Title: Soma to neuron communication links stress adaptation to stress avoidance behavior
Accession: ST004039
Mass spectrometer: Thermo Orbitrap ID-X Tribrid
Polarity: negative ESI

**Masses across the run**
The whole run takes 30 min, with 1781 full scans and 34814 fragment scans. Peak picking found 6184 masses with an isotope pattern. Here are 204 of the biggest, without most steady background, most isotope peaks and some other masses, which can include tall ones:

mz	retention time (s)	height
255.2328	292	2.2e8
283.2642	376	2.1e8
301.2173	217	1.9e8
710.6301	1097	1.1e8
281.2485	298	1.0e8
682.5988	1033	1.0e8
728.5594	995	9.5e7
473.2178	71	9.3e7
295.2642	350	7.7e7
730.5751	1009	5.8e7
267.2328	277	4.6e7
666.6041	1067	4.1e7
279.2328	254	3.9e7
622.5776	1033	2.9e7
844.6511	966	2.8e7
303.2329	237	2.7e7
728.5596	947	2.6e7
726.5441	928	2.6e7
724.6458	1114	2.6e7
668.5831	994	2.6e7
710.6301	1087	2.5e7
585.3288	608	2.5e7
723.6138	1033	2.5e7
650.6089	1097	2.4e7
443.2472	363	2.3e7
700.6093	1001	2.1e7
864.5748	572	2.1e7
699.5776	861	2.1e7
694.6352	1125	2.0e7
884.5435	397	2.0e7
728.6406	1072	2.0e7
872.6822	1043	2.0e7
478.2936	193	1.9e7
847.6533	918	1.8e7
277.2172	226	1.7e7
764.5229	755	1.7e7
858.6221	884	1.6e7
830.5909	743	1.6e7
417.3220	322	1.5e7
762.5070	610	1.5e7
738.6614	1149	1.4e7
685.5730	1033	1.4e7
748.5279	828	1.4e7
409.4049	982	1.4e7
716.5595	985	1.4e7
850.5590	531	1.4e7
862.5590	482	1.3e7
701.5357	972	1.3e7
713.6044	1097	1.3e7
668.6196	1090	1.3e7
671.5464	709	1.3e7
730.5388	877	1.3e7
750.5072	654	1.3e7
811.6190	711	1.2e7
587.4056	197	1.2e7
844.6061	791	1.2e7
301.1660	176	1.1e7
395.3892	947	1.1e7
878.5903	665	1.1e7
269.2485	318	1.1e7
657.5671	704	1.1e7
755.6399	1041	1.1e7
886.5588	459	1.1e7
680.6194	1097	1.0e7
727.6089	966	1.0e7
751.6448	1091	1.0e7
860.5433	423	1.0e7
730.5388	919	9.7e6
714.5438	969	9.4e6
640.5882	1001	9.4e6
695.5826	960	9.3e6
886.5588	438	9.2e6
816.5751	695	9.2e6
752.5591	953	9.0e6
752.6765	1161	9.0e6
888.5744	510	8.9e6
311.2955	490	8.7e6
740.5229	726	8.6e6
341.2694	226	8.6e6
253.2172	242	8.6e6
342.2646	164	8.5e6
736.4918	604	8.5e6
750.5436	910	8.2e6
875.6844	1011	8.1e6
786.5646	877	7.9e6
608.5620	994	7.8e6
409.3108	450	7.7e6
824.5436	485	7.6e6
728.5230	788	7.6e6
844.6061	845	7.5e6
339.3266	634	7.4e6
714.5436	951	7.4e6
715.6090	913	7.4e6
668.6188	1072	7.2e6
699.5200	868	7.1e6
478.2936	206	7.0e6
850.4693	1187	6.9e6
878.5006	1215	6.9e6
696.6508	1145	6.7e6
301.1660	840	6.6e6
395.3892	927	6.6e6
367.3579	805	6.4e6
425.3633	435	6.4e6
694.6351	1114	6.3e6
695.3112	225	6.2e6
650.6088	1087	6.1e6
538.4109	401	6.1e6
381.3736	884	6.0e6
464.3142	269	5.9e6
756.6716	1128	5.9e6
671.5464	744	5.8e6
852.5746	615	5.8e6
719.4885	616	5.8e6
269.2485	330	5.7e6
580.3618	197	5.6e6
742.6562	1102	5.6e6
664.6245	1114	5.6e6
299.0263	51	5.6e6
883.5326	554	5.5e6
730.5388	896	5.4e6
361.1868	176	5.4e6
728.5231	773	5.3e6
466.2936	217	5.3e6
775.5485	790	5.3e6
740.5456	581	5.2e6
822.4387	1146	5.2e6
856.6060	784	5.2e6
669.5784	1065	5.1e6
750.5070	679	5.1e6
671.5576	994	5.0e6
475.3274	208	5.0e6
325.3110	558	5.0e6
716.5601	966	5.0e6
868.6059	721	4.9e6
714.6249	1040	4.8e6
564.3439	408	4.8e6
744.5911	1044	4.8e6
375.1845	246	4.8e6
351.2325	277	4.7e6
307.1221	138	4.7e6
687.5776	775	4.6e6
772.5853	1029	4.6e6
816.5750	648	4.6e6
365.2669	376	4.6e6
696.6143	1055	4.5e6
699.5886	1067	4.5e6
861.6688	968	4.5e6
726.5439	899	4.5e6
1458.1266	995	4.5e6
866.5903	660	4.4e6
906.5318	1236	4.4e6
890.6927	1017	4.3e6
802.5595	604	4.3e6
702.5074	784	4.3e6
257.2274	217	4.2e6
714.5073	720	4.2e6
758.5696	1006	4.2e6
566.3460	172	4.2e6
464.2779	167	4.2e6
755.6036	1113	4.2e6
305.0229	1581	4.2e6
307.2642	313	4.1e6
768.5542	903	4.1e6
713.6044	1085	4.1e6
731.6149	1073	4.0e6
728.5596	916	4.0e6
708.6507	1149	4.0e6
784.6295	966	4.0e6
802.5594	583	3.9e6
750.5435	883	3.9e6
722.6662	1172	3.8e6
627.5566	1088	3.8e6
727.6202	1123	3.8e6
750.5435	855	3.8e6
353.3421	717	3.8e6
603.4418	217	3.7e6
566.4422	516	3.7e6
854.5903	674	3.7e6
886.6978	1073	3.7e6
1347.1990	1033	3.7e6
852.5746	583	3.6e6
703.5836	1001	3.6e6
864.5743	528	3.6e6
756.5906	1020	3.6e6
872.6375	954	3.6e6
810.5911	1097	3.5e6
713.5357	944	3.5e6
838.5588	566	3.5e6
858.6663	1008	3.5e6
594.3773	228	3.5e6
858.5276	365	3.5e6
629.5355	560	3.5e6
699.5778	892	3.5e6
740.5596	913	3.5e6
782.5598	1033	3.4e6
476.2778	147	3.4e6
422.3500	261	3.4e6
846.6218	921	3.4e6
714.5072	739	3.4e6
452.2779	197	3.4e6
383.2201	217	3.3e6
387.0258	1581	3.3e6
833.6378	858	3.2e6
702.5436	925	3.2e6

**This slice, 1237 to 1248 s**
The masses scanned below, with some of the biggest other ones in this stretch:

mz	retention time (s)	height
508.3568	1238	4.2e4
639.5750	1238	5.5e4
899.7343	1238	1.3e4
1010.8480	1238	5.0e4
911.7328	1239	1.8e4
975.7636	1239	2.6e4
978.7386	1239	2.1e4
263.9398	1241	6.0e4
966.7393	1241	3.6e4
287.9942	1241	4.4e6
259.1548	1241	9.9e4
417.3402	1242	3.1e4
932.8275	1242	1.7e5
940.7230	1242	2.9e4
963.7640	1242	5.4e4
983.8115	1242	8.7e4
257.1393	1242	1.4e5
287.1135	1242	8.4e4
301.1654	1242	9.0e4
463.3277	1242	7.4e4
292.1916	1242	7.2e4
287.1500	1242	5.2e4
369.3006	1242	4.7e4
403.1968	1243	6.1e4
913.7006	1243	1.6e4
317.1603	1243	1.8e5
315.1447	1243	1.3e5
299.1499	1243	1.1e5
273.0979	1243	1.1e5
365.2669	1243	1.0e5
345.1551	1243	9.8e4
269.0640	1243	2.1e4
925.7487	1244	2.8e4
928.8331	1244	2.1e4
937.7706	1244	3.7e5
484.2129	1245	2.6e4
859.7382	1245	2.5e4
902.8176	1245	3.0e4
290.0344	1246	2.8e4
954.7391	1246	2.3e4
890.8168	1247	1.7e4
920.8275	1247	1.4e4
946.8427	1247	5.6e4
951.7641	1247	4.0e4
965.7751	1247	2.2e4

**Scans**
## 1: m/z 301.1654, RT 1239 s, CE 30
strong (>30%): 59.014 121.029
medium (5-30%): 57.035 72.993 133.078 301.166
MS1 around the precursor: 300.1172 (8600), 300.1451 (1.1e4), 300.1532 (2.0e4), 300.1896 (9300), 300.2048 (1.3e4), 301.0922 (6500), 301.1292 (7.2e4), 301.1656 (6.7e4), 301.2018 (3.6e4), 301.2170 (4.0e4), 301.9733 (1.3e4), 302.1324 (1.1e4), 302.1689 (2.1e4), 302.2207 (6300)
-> Ion formula C15H25O6-; adduct and structure open. Estimated probability 0.96.
Fragment ions: m/z 57.035 C3H5O-; m/z 59.014 C2H3O2-; m/z 72.993 C2HO3-; m/z 121.029 C7H5O2-; m/z 301.166 C15H25O6- precursor

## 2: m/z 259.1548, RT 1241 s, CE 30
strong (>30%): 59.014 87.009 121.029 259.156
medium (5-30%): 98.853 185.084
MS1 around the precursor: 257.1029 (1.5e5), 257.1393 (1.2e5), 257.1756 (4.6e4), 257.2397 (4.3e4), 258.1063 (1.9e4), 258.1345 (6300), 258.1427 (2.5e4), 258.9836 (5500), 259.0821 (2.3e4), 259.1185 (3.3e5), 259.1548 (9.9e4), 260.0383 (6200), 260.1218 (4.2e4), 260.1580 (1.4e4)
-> Ion formula C13H23O5-; adduct and structure open. Estimated probability 0.99.
Fragment ions: m/z 59.014 C2H3O2-; m/z 87.009 C3H3O3-; m/z 121.029 C7H5O2-; m/z 259.156 C13H23O5- precursor

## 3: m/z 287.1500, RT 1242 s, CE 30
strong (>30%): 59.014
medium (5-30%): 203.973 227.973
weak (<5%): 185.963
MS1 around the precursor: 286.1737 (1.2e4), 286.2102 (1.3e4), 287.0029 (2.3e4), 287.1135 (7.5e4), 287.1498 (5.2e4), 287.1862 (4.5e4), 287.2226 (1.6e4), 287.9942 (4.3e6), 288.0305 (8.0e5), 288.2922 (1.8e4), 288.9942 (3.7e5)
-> Best ion formula, uncertain: C14H23O6-. Estimated probability 0.57. The spectrum may be mixed.
Fragment ions: m/z 59.014 C2H3O2-

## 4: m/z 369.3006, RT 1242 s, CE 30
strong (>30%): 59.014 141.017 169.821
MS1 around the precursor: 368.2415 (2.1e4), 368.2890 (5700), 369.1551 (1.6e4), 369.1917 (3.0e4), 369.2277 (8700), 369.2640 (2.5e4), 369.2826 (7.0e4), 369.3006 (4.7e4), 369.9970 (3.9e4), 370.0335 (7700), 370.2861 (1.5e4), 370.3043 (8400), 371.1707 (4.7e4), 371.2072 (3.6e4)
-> C22H41O4-; most likely C22H42O4 as [M-H]-. No structure assigned. Estimated probability 0.74. The spectrum may be mixed.
Fragment ions: m/z 59.014 C2H3O2-

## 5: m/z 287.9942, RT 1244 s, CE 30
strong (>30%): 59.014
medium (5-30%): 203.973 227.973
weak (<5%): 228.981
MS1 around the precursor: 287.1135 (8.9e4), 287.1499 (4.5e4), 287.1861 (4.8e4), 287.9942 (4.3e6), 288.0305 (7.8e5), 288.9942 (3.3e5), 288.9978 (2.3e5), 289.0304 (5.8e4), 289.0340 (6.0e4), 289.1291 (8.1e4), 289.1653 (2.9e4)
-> Neutral losses: C2H4O2 to 227.973. Candidate ion formulas, none certain: C8H8N3O5P2- 0.66. Top candidate: [M-H]- of C8H9N3O5P2. If C8H8N3O5P2-: peaks explained: 227.973 C6H4N3O3P2-, 203.973 C4H4N3O3P2-, 59.014 C2H3O2-.

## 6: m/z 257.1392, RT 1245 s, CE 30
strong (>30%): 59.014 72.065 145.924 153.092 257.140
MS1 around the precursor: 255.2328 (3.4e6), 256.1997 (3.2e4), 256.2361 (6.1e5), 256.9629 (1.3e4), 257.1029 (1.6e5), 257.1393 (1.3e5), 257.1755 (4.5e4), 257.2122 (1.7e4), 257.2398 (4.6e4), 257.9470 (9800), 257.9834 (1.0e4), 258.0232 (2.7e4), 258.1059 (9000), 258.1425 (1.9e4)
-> Ion formula C13H21O5-; adduct and structure open. Estimated probability 0.93.
Fragment ions: m/z 59.014 C2H3O2-; m/z 153.092 C9H13O2-; m/z 257.140 C13H21O5- precursor

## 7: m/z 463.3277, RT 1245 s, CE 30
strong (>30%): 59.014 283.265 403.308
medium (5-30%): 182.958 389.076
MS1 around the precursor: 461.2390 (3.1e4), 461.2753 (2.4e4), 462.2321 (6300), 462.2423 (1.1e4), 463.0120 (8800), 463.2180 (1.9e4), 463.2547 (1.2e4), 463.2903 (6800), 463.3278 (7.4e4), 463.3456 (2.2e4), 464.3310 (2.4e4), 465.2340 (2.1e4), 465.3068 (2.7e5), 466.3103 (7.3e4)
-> Best ion formula, uncertain: C24H47O8-. Estimated probability 0.54.
Fragment ions: m/z 59.014 C2H3O2-; m/z 283.265 C18H35O2-

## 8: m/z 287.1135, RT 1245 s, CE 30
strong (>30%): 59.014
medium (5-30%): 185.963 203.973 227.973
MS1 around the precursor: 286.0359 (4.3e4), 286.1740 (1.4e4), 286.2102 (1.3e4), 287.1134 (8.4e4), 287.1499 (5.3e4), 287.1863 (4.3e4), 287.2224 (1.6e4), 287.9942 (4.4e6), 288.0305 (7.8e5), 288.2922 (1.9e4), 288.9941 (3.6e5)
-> Candidate ion formulas, none certain: C13H19O7- 0.41. The spectrum may be mixed.

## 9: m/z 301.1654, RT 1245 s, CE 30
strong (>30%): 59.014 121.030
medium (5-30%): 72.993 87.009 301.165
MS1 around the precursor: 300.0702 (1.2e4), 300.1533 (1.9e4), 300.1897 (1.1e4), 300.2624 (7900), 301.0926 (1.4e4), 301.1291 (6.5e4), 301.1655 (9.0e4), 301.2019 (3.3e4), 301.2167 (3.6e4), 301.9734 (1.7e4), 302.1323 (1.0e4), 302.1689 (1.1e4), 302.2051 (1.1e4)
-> Ion formula C15H25O6-; adduct and structure open. Estimated probability 0.96.
Fragment ions: m/z 59.014 C2H3O2-; m/z 72.993 C2HO3-; m/z 87.009 C3H3O3-; m/z 121.030 C7H5O2-; m/z 301.165 C15H25O6- precursor

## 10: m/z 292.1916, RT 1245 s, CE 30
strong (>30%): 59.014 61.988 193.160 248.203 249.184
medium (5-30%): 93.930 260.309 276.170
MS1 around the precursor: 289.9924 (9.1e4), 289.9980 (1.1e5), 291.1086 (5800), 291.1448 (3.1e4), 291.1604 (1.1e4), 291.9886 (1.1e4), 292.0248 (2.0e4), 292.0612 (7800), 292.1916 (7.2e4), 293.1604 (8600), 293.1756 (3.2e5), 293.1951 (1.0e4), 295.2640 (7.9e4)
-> Ion formula C17H26NO3-; adduct and structure open. This scan alone may not settle the call. Estimated probability 0.91.
Fragment ions: m/z 59.014 C2H3O2-; m/z 193.160 C13H21O-; m/z 248.203 C16H26NO-

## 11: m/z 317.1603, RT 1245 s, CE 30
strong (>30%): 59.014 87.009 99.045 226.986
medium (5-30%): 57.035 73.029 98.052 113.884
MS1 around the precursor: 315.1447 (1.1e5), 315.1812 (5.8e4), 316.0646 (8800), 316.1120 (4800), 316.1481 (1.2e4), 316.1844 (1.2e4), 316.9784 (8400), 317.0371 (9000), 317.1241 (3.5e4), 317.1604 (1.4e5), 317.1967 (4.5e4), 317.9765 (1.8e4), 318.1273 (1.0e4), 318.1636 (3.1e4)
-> Ion formula C15H25O7-; adduct and structure open. Estimated probability 0.94.
Fragment ions: m/z 57.035 C3H5O-; m/z 59.014 C2H3O2-; m/z 73.029 C3H5O2-; m/z 87.009 C3H3O3-; m/z 99.045 C5H7O2-

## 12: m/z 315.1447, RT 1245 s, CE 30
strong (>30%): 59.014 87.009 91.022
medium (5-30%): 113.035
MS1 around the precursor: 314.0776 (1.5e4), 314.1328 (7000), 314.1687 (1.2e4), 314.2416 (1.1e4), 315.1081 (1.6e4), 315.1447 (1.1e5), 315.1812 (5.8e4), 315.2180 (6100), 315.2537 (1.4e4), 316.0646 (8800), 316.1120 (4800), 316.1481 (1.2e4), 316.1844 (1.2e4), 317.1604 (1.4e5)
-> Ion formula C15H23O7-; adduct and structure open. This scan alone may not settle the call. Estimated probability 0.91.
Fragment ions: m/z 59.014 C2H3O2-; m/z 87.009 C3H3O3-

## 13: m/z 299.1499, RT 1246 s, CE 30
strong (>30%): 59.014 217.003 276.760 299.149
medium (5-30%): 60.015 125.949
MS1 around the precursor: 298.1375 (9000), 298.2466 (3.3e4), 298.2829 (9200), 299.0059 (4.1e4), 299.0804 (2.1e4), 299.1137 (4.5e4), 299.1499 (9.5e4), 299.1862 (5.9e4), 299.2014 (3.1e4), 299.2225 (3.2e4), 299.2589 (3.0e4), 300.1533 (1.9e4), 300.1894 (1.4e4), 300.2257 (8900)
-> Best ion formula, uncertain: C15H23O6-. This scan alone may not settle the call. The spectrum may be mixed.

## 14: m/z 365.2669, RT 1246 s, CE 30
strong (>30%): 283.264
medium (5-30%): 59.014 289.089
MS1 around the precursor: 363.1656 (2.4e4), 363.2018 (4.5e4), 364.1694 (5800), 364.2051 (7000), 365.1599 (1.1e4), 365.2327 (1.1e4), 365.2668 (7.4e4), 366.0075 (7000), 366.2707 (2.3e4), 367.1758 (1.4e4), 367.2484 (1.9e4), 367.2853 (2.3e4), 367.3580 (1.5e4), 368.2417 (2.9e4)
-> Best ion formula, uncertain: C20H38NaO4-. Another ion of the same compound would help confirm this. Estimated probability 0.76.
Fragment ions: m/z 59.014 C2H3O2-; m/z 283.264 C18H35O2-

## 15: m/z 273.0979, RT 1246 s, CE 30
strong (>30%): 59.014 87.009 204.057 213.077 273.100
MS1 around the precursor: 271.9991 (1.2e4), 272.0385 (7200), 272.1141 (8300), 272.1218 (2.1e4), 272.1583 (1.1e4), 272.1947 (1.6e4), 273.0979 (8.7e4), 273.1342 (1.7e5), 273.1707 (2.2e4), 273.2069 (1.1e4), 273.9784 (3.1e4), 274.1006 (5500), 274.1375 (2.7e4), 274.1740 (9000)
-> Ion formula C12H17O7-; adduct and structure open. Estimated probability 0.91.
Fragment ions: m/z 59.014 C2H3O2-; m/z 87.009 C3H3O3-; m/z 213.077 C10H13O5-; m/z 273.100 C12H17O7- precursor

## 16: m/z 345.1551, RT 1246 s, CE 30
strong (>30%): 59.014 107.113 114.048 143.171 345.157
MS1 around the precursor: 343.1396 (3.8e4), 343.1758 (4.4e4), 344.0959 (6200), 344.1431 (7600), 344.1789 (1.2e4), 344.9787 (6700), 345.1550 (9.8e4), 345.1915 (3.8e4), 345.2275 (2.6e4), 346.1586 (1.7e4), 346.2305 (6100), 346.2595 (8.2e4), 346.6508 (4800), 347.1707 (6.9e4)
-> Best ion formula, uncertain: C16H25O8-. Estimated probability 0.79.
Fragment ions: m/z 59.014 C2H3O2-; m/z 114.048 C9H6-•; m/z 345.157 C16H25O8- precursor

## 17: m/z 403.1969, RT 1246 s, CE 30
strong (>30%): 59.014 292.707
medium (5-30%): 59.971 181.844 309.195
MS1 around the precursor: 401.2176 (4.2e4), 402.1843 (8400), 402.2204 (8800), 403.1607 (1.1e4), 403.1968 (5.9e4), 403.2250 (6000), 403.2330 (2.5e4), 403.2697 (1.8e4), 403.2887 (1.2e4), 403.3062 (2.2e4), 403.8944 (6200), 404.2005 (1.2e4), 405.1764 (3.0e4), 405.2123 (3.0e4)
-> Best ion formula, uncertain: C19H31O9-. The spectrum may be mixed.

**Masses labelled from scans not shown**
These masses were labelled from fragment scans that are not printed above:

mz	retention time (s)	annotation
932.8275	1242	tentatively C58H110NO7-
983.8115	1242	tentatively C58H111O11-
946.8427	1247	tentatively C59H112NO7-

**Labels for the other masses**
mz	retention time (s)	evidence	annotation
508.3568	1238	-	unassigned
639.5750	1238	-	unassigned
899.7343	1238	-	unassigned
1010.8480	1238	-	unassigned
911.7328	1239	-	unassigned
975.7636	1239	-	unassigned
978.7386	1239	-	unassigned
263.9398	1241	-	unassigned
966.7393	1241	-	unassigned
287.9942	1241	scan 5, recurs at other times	unassigned (perhaps background, or a peak's tail)
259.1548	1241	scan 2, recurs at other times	C13H23O5- (perhaps background, or a peak's tail)
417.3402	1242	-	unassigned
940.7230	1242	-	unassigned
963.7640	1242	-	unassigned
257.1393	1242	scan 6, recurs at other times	C13H21O5- (perhaps background, or a peak's tail)
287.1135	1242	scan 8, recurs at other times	unassigned (perhaps background, or a peak's tail)
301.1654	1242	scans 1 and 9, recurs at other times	C15H25O6- (perhaps background, or a peak's tail)
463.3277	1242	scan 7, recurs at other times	tentatively C24H47O8- (perhaps background, or a peak's tail)
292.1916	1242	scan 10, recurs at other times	probably C17H26NO3- (perhaps background, or a peak's tail)
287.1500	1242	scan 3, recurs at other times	tentatively C14H23O6- (the spectrum may be mixed) (perhaps background, or a peak's tail)
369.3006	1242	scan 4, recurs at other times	probably C22H42O4 [M-H]- (the spectrum may be mixed) (perhaps background, or a peak's tail)
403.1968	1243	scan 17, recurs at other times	tentatively C19H31O9- (the spectrum may be mixed) (perhaps background, or a peak's tail)
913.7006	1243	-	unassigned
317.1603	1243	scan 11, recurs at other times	C15H25O7- (perhaps background, or a peak's tail)
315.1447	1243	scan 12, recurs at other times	probably C15H23O7- (perhaps background, or a peak's tail)
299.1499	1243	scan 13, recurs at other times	tentatively C15H23O6- (the spectrum may be mixed) (perhaps background, or a peak's tail)
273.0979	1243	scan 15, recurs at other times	C12H17O7- (perhaps background, or a peak's tail)
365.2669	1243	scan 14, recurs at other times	tentatively C20H38NaO4- (perhaps background, or a peak's tail)
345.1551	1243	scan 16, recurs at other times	tentatively C16H25O8- (perhaps background, or a peak's tail)
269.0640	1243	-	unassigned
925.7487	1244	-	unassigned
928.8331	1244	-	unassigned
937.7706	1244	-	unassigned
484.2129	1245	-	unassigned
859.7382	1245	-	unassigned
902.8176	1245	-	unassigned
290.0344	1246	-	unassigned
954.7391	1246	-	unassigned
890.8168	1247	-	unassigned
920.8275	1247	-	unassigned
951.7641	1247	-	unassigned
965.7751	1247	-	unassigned